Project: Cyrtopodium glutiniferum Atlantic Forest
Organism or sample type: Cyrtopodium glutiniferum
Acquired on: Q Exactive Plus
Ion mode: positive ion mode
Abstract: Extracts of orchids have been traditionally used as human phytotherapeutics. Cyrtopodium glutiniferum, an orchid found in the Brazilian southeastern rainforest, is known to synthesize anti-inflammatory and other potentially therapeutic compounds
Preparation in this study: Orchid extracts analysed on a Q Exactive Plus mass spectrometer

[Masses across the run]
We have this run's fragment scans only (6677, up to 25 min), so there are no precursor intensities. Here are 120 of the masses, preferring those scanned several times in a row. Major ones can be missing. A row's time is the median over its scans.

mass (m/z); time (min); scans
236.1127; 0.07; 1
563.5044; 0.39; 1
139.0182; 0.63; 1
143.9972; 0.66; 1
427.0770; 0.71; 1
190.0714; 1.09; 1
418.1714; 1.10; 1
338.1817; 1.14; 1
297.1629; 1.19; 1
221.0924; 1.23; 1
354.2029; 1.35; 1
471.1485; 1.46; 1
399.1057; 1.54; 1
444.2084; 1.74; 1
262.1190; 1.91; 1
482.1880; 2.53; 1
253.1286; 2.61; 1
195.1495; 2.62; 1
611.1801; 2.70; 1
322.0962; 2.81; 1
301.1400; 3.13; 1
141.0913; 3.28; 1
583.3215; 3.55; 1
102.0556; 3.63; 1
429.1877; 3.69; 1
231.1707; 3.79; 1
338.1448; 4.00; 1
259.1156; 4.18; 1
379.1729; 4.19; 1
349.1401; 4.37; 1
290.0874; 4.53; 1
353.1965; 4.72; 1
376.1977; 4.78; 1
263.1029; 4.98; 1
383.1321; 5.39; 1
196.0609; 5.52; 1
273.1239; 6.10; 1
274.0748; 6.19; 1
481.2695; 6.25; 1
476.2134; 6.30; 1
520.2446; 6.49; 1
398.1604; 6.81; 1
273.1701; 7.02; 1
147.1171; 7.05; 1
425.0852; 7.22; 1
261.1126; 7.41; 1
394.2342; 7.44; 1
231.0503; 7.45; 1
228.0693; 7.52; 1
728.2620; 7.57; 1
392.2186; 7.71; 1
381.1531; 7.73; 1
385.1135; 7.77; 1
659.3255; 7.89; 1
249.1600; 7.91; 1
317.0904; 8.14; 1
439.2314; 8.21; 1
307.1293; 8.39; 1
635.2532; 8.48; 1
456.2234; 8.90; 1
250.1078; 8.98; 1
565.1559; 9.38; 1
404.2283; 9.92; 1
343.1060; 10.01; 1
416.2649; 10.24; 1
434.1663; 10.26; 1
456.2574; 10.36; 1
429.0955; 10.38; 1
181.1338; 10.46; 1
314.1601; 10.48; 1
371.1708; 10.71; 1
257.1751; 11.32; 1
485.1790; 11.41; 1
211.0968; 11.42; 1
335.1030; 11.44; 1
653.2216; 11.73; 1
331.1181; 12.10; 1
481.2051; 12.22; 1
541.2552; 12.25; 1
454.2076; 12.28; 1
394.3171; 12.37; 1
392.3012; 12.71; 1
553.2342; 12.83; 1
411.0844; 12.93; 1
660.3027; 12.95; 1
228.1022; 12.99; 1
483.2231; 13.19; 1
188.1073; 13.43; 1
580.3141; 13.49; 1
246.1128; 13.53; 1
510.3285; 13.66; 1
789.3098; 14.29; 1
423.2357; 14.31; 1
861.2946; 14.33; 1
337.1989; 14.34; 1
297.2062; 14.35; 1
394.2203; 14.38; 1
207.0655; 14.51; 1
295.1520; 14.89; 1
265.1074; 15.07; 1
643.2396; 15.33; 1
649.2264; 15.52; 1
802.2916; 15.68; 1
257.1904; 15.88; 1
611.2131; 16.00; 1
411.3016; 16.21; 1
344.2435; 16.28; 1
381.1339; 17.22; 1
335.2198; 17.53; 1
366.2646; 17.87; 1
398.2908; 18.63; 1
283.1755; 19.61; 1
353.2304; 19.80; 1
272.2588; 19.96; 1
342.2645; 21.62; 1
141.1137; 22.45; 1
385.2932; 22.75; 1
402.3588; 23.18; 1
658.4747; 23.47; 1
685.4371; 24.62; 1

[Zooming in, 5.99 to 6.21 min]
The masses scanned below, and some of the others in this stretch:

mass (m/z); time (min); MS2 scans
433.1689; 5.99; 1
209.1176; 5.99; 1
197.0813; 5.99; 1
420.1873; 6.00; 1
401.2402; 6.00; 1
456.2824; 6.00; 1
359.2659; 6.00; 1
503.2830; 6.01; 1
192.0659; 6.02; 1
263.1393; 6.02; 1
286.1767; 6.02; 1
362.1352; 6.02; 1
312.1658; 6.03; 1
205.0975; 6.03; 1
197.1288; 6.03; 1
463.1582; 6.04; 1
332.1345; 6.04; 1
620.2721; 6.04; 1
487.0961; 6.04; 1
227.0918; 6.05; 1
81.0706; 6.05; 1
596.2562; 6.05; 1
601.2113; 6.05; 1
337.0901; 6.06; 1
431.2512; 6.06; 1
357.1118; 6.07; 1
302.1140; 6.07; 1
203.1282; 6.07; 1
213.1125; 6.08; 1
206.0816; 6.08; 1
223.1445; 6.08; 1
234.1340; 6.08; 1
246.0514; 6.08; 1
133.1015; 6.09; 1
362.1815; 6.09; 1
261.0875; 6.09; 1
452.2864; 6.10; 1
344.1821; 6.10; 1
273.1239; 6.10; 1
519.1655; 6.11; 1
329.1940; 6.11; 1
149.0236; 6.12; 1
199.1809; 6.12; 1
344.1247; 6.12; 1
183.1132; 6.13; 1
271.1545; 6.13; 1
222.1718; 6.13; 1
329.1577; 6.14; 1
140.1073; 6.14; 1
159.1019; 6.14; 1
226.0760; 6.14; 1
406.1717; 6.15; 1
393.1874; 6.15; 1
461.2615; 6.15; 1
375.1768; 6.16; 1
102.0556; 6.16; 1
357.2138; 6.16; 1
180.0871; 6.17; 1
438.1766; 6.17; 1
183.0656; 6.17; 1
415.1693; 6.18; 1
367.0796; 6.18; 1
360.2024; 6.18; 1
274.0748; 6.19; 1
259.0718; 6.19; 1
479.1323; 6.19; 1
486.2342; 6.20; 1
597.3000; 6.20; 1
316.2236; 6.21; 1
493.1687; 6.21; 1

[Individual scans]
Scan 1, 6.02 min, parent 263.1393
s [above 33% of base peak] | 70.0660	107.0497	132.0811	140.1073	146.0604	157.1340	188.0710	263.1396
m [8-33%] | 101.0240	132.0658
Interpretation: Ion C14H19N2O3+, likely [M+H]+ of C14H18N2O3; structure open.
Annotated peaks:
  70.0660: C4H8N+ (C10H11NO3 lost)
  101.0240: C4H5O3+ (C10H14N2 lost)
  107.0497: C7H7O+ (C7H12N2O2 lost)
  132.0658: C5H10NO3+ (C9H9N lost)
  132.0811: C9H10N+ (C5H9NO3 lost)
  140.1073: C8H14NO+ (C6H5NO2 lost)
  146.0604: C9H8NO+ (C5H11NO2 lost)
  188.0710: C11H10NO2+ (C3H9NO lost)
  263.1396: C14H19N2O3+ precursor

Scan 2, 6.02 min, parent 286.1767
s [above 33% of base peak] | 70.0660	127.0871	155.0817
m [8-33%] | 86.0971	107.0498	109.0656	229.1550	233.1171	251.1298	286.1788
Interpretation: Ion C13H24N3O4+, likely [M+H]+ of C13H23N3O4; structure open. This scan alone may not settle the call.
Annotated peaks:
  70.0660: C4H8N+
  86.0971: C5H12N+
  107.0498: C7H7O+ (C6H17N3O3 lost)
  109.0656: C7H9O+ (C6H15N3O3 lost)
  127.0871: C6H11N2O+ (C7H13NO3 lost)
  155.0817: C7H11N2O2+ (C6H13NO2 lost)
  229.1550: C11H21N2O3+ (C2H3NO lost)
  286.1788: C13H24N3O4+ precursor
Structure candidates for C13H23N3O4 [M+H]+, most likely first:
  Gly-Pro-Ile, CCC(C)C(NC(=O)C1CCCN1C(=O)CN)C(=O)O 0.14
  Gly-Pro-Leu, CC(C)CC(NC(=O)C1CCCN1C(=O)CN)C(=O)O 0.13
  Pro-Gly-Ile, CCC(C)C(NC(=O)CNC(=O)C1CCCN1)C(=O)O 0.07
  something else 0.66

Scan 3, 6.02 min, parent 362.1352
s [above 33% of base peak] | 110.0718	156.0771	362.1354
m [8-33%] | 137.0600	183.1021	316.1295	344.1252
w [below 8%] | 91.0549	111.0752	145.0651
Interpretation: Ion C17H20N3O6+, likely [M+H]+ of C17H19N3O6; structure open.
Annotated peaks:
  91.0549: C7H7+
  110.0718: C5H8N3+
  137.0600: C8H9O2+
  145.0651: C10H9O+
  156.0771: C6H10N3O2+
  183.1021: C10H15O3+ (C7H5N3O3 lost)
  344.1252: C17H18N3O5+ (H2O lost)
  362.1354: C17H20N3O6+ precursor

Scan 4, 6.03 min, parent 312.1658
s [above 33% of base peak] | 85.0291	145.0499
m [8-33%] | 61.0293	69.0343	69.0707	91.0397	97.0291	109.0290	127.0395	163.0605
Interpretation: Ion C12H26NO8+, likely [M+NH4]+ of C12H22O8; structure open.
Annotated peaks:
  61.0293: C2H5O2+
  69.0343: C4H5O+
  69.0707: C5H9+
  85.0291: C4H5O2+
  91.0397: C3H7O3+
  97.0291: C5H5O2+
  109.0290: C6H5O2+
  127.0395: C6H7O3+
  145.0499: C6H9O4+
  163.0605: C6H11O5+ (C6H15NO3 lost)

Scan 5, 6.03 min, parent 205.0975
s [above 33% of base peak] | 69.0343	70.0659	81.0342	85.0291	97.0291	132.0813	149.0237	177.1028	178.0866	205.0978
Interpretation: Composition C11H13N2O2+; not identified further.
Annotated peaks:
  69.0343: C4H5O+ (C7H8N2O lost)
  70.0659: C4H8N+ (C7H5NO2 lost)
  81.0342: C5H5O+ (C6H8N2O lost)
  85.0291: C4H5O2+ (C7H8N2 lost)
  97.0291: C5H5O2+ (C6H8N2 lost)
  132.0813: C9H10N+ (C2H3NO2 lost)
  177.1028: C10H13N2O+ (CO lost)
  178.0866: C10H12NO2+ (HCN lost)
  205.0978: C11H13N2O2+ precursor

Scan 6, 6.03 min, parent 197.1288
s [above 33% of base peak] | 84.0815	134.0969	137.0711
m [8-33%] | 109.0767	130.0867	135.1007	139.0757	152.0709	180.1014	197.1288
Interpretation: Composition C10H17N2O2+; not identified further.
Annotated peaks:
  84.0815: C5H10N+ (C5H7NO2 lost)
  109.0767: C6H9N2+ (C4H8O2 lost)
  130.0867: C6H12NO2+ (C4H5N lost)
  134.0969: C9H12N+ (CH5NO2 lost)
  137.0711: C7H9N2O+ (C3H8O lost)
  139.0757: C8H11O2+ (C2H6N2 lost)
  152.0709: C8H10NO2+ (C2H7N lost)
  197.1288: C10H17N2O2+ precursor
Structure candidates for C10H16N2O2 [M+H]+, most likely first:
  alpha-Amino-1H-pyrrole-1-hexanoic acid, NC(CCCCn1cccc1)C(=O)O 0.18
  Amyclenomycin, NC1C=CC(CCC(N)C(=O)O)C=C1 0.06
  something else 0.76

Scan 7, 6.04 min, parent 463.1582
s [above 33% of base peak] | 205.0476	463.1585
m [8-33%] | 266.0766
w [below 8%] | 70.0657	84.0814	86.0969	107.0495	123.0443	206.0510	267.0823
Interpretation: Ion C21H28NaO10+, likely [M+Na]+ of C21H28O10; structure open.
Annotated peaks:
  205.0476: C9H10NaO4+
  266.0766: C11H15NaO6+•
  463.1585: C21H28NaO10+ precursor
Structure candidates for C21H28O10 [M+Na]+, most likely first:
  COc1cc(C(O)C(CO)Oc2c(OC)cc(C(O)C(O)CO)cc2OC)ccc1O 0.23
  something else 0.77

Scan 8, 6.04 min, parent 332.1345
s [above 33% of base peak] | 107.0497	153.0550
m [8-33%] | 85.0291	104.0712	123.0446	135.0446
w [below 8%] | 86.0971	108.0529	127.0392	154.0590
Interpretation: Ion C14H22NO8+, likely [M+NH4]+ of C14H18O8; structure open.
Annotated peaks:
  85.0291: C4H5O2+
  107.0497: C7H7O+
  123.0446: C7H7O2+
  127.0392: C6H7O3+
  135.0446: C8H7O2+ (C6H15NO6 lost)
  153.0550: C8H9O3+ (C6H13NO5 lost)

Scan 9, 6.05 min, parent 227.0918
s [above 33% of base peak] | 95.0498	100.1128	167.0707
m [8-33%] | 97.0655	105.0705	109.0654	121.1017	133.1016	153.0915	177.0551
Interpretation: Mass differences fit C2H4O2 to 167.0707, C2H2O3 to 153.0915, C5H8O4 to 95.0498. Fragments with one fitting formula: 121.1017 C9H13+, 109.0654 C7H9O+, 105.0705 C8H9+, 97.0655 C6H9O+, 95.0498 C6H7O+.

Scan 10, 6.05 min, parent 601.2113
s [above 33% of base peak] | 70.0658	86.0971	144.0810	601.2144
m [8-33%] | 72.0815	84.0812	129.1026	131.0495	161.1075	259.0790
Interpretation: Fragments with one fitting formula: 131.0495 C9H7O+, 129.1026 C6H13N2O+, 86.0971 C5H12N+, 84.0812 C5H10N+, 72.0815 C4H10N+, 70.0658 C4H8N+. Commonly read as 86.0971 (leucine or isoleucine immonium), 84.0812 (lysine or pipecolate immonium), 70.0658 (proline immonium), though other structures fit.

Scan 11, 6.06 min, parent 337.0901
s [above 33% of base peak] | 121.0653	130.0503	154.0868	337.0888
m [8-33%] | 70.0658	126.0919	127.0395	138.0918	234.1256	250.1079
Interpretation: Elutes with scan 8, and together they fit one molecule, C14H18O8, as [M+NH4]+ there and [M+Na]+ here. From this scan alone: Fragments with one fitting formula: 154.0868 C8H12NO2+, 130.0503 C5H8NO3+, 127.0395 C6H7O3+, 126.0919 C7H12NO+, 121.0653 C8H9O+, 70.0658 C4H8N+.

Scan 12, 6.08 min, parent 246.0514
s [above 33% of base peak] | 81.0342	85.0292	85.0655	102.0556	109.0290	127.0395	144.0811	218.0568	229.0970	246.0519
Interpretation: Mass differences fit CO to 218.0568. Fragments with one fitting formula: 127.0395 C6H7O3+, 109.0290 C6H5O2+, 102.0556 C4H8NO2+, 85.0655 C5H9O+, 85.0292 C4H5O2+, 81.0342 C5H5O+.

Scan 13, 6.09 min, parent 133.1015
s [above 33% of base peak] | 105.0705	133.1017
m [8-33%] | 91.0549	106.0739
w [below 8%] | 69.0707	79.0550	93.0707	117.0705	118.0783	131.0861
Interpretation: Composition C10H13+; not identified further.
Annotated peaks:
  69.0707: C5H9+ (C5H4 lost)
  79.0550: C6H7+ (C4H6 lost)
  91.0549: C7H7+ (C3H6 lost)
  93.0707: C7H9+ (C3H4 lost)
  105.0705: C8H9+ (C2H4 lost)
  117.0705: C9H9+ (CH4 lost)
  133.1017: C10H13+ precursor

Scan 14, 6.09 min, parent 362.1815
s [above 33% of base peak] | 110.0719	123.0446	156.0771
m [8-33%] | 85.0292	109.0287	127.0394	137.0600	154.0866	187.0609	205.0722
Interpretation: Ion C16H28NO8+, likely [M+NH4]+ of C16H24O8; structure open.
Annotated peaks:
  85.0292: C4H5O2+
  109.0287: C6H5O2+
  123.0446: C7H7O2+
  127.0394: C6H7O3+
  137.0600: C8H9O2+
  154.0866: C8H12NO2+
  187.0609: C8H11O5+ (C8H17NO3 lost)
  205.0722: C8H13O6+ (C8H15NO2 lost)

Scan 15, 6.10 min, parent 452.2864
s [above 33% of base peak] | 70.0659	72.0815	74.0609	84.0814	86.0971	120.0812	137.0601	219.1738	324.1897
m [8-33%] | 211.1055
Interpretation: Fragments with one fitting formula: 120.0812 C8H10N+, 86.0971 C5H12N+, 84.0814 C5H10N+, 74.0609 C3H8NO+, 72.0815 C4H10N+, 70.0659 C4H8N+. Commonly read as 120.0812 (phenylalanine immonium), 86.0971 (leucine or isoleucine immonium), 84.0814 (lysine or pipecolate immonium), though other structures fit.

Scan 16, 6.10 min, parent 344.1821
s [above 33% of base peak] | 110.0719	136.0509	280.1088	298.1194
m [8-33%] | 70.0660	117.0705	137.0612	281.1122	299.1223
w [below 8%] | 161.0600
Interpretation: Tentative composition C15H26N3O6+. The call may need more than this one scan.
Annotated peaks:
  70.0660: C4H8N+
  110.0719: C5H8N3+
  117.0705: C9H9+
  136.0509: C6H6N3O+
  137.0612: C8H9O2+
  161.0600: C10H9O2+

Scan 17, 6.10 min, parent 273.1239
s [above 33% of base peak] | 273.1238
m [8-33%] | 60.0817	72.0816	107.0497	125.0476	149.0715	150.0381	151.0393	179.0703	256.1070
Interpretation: Ion C15H17N2O3+, likely [M+H]+ of C15H16N2O3; structure open.
Annotated peaks:
  60.0817: C3H10N+
  72.0816: C4H10N+
  107.0497: C7H7O+ (C8H10N2O2 lost)
  125.0476: C6H7NO2+•
  149.0715: C8H9N2O+ (C7H8O2 lost)
  151.0393: C8H7O3+ (C7H10N2 lost)
  179.0703: C10H11O3+ (C5H6N2 lost)
  273.1238: C15H17N2O3+ precursor

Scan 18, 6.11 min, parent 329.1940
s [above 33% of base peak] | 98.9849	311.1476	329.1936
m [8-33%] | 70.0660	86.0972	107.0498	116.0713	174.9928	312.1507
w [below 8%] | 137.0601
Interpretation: Fragments with one fitting formula: 116.0713 C5H10NO2+, 107.0498 C7H7O+, 86.0972 C5H12N+, 70.0660 C4H8N+. Commonly read as 70.0660 (proline immonium), though other structures fit.

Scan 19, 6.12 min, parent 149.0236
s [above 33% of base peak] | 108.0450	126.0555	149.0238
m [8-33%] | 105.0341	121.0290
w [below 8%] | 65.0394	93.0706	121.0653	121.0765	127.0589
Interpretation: Tentative composition C8H5O3+. The call may need more than this one scan. Much of the strong signal is not assigned to this ion.

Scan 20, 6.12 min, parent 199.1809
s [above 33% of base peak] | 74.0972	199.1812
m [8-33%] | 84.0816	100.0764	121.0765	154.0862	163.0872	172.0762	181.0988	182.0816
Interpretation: Ion C11H23N2O+, likely [M+H]+ of C11H22N2O; structure open.
Annotated peaks:
  74.0972: C4H12N+ (C7H11NO lost)
  84.0816: C5H10N+ (C6H13NO lost)
  100.0764: C5H10NO+ (C6H13N lost)
  199.1812: C11H23N2O+ precursor
Structure candidates for C11H22N2O [M+H]+, most likely first:
  3-cyclohexyl-1,1-diethylurea, CCN(CC)C(=O)NC1CCCCC1 0.16
  3-(cyclopentylmethyl)-1,1-diethylurea, CCN(CC)C(=O)NCC1CCCC1 0.05
  something else 0.79

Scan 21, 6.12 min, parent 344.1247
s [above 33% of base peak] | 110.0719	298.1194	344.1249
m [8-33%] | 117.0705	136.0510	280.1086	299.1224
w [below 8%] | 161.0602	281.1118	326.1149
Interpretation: Ion C17H18N3O5+, likely [M+H]+ of C17H17N3O5; structure open. Class: Carboxylic acids and derivatives.
Annotated peaks:
  110.0719: C5H8N3+
  117.0705: C9H9+
  136.0510: C6H6N3O+
  161.0602: C10H9O2+ (C7H9N3O3 lost)
  280.1086: C16H14N3O2+ (CH2O2 + H2O lost)
  298.1194: C16H16N3O3+ (CH2O2 lost)
  326.1149: C17H16N3O4+ (H2O lost)
  344.1249: C17H18N3O5+ precursor

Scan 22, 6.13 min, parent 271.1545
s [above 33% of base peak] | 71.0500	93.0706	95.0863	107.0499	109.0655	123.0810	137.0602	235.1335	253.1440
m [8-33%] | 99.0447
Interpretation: Ion C14H23O5+, likely [M+H]+ of C14H22O5; structure open.
Annotated peaks:
  71.0500: C4H7O+
  93.0706: C7H9+ (C7H14O5 lost)
  95.0863: C7H11+ (C7H12O5 lost)
  99.0447: C5H7O2+ (C9H16O3 lost)
  107.0499: C7H7O+ (C7H16O4 lost)
  109.0655: C7H9O+ (C7H14O4 lost)
  123.0810: C8H11O+ (C6H12O4 lost)
  137.0602: C8H9O2+ (C6H14O3 lost)
  235.1335: C14H19O3+ (2 H2O lost)
  253.1440: C14H21O4+ (H2O lost)

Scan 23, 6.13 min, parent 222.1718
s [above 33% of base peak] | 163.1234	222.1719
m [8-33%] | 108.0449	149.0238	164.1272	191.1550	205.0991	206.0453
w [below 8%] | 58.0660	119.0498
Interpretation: Tentative composition C11H20N5+. The call may need more than this one scan.
Annotated peaks:
  58.0660: C3H8N+ (C8H12N4 lost)
  163.1234: C10H15N2+ (CH5N3 lost)
  222.1719: C11H20N5+ precursor

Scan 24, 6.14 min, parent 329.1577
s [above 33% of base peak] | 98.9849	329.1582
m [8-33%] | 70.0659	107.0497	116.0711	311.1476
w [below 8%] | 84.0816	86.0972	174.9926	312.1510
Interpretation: Mass differences fit H2O to 311.1476. Fragments with one fitting formula: 116.0711 C5H10NO2+, 107.0497 C7H7O+, 86.0972 C5H12N+, 84.0816 C5H10N+, 70.0659 C4H8N+. Commonly read as 70.0659 (proline immonium), though other structures fit.

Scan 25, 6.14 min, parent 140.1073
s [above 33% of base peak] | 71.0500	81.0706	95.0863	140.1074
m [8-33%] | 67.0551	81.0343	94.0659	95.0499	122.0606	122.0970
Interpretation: Composition C8H14NO+; not identified further.
Annotated peaks:
  67.0551: C5H7+ (C3H7NO lost)
  71.0500: C4H7O+ (C4H7N lost)
  81.0343: C5H5O+ (C3H9N lost)
  81.0706: C6H9+ (C2H5NO lost)
  94.0659: C6H8N+ (C2H6O lost)
  95.0499: C6H7O+ (C2H7N lost)
  95.0863: C7H11+ (CH3NO lost)
  122.0970: C8H12N+ (H2O lost)
  140.1074: C8H14NO+ precursor

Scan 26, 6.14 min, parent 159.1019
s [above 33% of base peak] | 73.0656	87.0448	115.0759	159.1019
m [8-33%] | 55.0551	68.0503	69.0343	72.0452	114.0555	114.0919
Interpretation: Fragments with one fitting formula: 115.0759 C6H11O2+, 114.0919 C6H12NO+, 114.0555 C5H8NO2+, 87.0448 C4H7O2+, 73.0656 C4H9O+, 69.0343 C4H5O+.

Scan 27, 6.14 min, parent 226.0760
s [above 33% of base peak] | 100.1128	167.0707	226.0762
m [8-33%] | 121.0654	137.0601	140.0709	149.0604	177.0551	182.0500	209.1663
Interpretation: Fragments with one fitting formula: 121.0654 C8H9O+, 100.1128 C6H14N+.

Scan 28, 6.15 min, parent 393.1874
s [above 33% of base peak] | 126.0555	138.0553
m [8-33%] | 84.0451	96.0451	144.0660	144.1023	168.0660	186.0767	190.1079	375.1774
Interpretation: Ion C16H29N2O9+, likely [M+H]+ of C16H28N2O9; structure open.
Annotated peaks:
  84.0451: C4H6NO+
  96.0451: C5H6NO+
  126.0555: C6H8NO2+
  138.0553: C7H8NO2+
  144.0660: C6H10NO3+
  144.1023: C7H14NO2+
  168.0660: C8H10NO3+
  186.0767: C8H12NO4+
  190.1079: C8H16NO4+
  375.1774: C16H27N2O8+ (H2O lost)
Structure candidates for C16H28N2O9 [M+H]+, most likely first:
  CC(=O)NC1C(O)OC(CO)C(O)C1OC(C)C(=O)NC(C(=O)O)C(C)C (in silico) 0.10
  CC(=O)NC(C=O)C(OC(C)C(=O)NC(C(=O)O)C(C)C)C(O)C(O)CO (in silico) 0.03
  something else 0.87

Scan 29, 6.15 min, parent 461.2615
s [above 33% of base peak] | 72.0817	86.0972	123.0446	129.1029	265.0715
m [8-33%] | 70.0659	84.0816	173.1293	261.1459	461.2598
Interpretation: Tentative composition C20H37N4O8+.
Annotated peaks:
  70.0659: C4H8N+
  72.0817: C4H10N+
  84.0816: C5H10N+
  86.0972: C5H12N+
  123.0446: C7H7O2+
  129.1029: C6H13N2O+
  173.1293: C8H17N2O2+
  261.1459: C11H21N2O5+
  461.2598: C20H37N4O8+ precursor

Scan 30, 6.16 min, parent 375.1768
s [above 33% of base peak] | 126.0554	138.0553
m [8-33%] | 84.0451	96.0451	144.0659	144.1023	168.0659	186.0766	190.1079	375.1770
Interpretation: Appears at about the same time as scan 28, and the two masses fit one molecule, C16H28N2O9, as [M+H]+ there and [M+H-H2O]+ here. So this ion is probably C16H27N2O8+.
Annotated peaks:
  84.0451: C4H6NO+
  96.0451: C5H6NO+
  126.0554: C6H8NO2+
  138.0553: C7H8NO2+
  144.0659: C6H10NO3+
  144.1023: C7H14NO2+
  168.0659: C8H10NO3+
  186.0766: C8H12NO4+ (C8H15NO4 lost)
  190.1079: C8H16NO4+ (C8H11NO4 lost)
  375.1770: C16H27N2O8+ precursor

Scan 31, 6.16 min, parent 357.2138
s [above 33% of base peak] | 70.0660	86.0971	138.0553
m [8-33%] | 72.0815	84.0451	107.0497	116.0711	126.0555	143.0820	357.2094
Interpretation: Ion C16H29N4O5+, likely [M+H]+ of C16H28N4O5; structure open.
Annotated peaks:
  70.0660: C4H8N+
  72.0815: C4H10N+
  84.0451: C4H6NO+
  86.0971: C5H12N+
  107.0497: C7H7O+
  116.0711: C5H10NO2+
  126.0555: C6H8NO2+
  138.0553: C7H8NO2+
  143.0820: C6H11N2O2+

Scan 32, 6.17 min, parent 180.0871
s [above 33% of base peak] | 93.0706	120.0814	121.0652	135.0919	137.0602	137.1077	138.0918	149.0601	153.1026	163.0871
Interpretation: Tentative composition C6H14NO5+. This ion alone may not settle the call. Much of the strong signal is not assigned to this ion.

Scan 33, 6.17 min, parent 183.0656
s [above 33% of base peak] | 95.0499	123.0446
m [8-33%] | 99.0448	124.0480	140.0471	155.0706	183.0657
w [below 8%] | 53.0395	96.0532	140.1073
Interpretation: Composition C9H11O4+; not identified further. Possibly formed in the source.
Annotated peaks:
  53.0395: C4H5+ (C5H6O4 lost)
  95.0499: C6H7O+ (C3H4O3 lost)
  99.0448: C5H7O2+ (C4H4O2 lost)
  123.0446: C7H7O2+ (C2H4O2 lost)
  140.0471: C7H8O3+•
  155.0706: C8H11O3+ (CO lost)
  183.0657: C9H11O4+ precursor

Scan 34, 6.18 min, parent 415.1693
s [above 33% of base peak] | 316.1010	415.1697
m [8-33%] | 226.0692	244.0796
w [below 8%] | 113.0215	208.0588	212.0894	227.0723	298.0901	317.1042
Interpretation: Appears at about the same time as scan 28, and the two masses fit one molecule, C16H28N2O9, as [M+H]+ there and [M+Na]+ here. That would make the ion C16H28N2NaO9+.
Annotated peaks:
  113.0215: C3H6NaO3+
  208.0588: C8H11NNaO4+
  226.0692: C8H13NNaO5+ (C8H15NO4 lost)
  244.0796: C8H15NNaO6+ (C8H13NO3 lost)
  316.1010: C11H19NNaO8+ (C5H9NO lost)
  415.1697: C16H28N2NaO9+ precursor
Structure candidates for C16H28N2O9 [M+Na]+, most likely first:
  CC(=O)NC1C(O)OC(CO)C(O)C1OC(C)C(=O)NC(C(=O)O)C(C)C (in silico) 0.11
  CC(=O)NC(C=O)C(OC(C)C(=O)NC(C(=O)O)C(C)C)C(O)C(O)CO (in silico) 0.07
  something else 0.82

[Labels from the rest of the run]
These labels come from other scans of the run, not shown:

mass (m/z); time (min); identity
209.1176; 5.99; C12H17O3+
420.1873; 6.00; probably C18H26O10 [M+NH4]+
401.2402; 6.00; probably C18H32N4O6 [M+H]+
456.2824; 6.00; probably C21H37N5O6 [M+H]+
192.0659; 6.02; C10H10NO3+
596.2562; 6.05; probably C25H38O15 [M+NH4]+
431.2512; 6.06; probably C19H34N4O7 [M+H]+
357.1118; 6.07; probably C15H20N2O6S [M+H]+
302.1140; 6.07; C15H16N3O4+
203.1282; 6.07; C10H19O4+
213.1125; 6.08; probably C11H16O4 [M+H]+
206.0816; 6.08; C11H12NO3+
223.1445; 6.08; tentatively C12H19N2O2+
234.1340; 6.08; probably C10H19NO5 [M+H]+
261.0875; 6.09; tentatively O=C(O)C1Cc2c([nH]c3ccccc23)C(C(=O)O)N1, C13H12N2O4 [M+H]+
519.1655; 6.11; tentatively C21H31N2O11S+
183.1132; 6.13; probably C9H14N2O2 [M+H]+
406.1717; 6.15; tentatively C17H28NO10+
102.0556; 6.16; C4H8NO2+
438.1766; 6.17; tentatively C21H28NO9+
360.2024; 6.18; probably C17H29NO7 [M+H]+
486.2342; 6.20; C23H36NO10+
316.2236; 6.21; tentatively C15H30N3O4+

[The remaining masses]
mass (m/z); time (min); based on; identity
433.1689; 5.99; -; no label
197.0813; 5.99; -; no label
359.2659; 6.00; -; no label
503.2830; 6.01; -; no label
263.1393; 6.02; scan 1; probably C14H18N2O3 [M+H]+
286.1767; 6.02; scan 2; probably C13H23N3O4 [M+H]+
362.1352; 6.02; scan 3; probably C17H19N3O6 [M+H]+
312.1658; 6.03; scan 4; probably C12H22O8 [M+NH4]+
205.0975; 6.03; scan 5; C11H13N2O2+
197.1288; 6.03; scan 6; C10H17N2O2+
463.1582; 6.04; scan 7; probably C21H28O10 [M+Na]+
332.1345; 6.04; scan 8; probably C14H18O8 [M+NH4]+
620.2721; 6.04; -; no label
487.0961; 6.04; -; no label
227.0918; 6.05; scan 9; no label
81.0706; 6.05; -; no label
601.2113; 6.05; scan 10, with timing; probably [M+Na]+ of the molecule that gives 596.2562 (C25H38O15)
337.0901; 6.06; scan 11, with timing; probably [M+Na]+ of the molecule that gives 332.1345 (C14H18O8)
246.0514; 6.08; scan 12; no label
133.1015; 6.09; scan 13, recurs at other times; C10H13+ (perhaps background, or a peak's tail)
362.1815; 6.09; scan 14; probably C16H24O8 [M+NH4]+
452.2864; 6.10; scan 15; no label
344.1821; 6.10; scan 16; tentatively C15H26N3O6+
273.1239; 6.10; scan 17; probably C15H16N2O3 [M+H]+
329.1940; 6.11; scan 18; no label
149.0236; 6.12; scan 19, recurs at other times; tentatively C8H5O3+ (the spectrum may be mixed) (perhaps background, or a peak's tail)
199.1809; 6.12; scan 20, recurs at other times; probably C11H22N2O [M+H]+ (perhaps background, or a peak's tail)
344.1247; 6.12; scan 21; probably C17H17N3O5 [M+H]+
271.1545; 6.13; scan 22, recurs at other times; probably C14H22O5 [M+H]+ (perhaps background, or a peak's tail)
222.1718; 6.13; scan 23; tentatively C11H20N5+
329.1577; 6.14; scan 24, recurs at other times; no label (perhaps background, or a peak's tail)
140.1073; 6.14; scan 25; C8H14NO+
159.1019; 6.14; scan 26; no label
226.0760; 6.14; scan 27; no label
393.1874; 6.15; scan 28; probably C16H28N2O9 [M+H]+
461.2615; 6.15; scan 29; tentatively C20H37N4O8+
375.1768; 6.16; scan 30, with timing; probably [M+H-H2O]+ of the molecule that gives 393.1874 (C16H28N2O9)
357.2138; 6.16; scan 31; probably C16H28N4O5 [M+H]+
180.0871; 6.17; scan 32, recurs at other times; tentatively C6H14NO5+ (the spectrum may be mixed) (perhaps background, or a peak's tail)
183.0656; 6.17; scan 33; C9H11O4+
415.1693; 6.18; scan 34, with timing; probably [M+Na]+ of the molecule that gives 393.1874 (C16H28N2O9)
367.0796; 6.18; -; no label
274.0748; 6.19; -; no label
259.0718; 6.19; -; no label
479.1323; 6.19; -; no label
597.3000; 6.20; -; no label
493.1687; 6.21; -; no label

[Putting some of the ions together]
- At 6.04 min, 2 masses probably come from one molecule, C14H18O8: 332.1345 [M+NH4]+ and 337.0901 [M+Na]+.
- At 6.05 min, 2 masses probably come from one molecule, C25H38O15: 596.2562 [M+NH4]+ and 601.2113 [M+Na]+.
- At 6.15 min, 3 masses probably come from one molecule, C16H28N2O9: 393.1874 [M+H]+, 415.1693 [M+Na]+ and 375.1768 [M+H-H2O]+.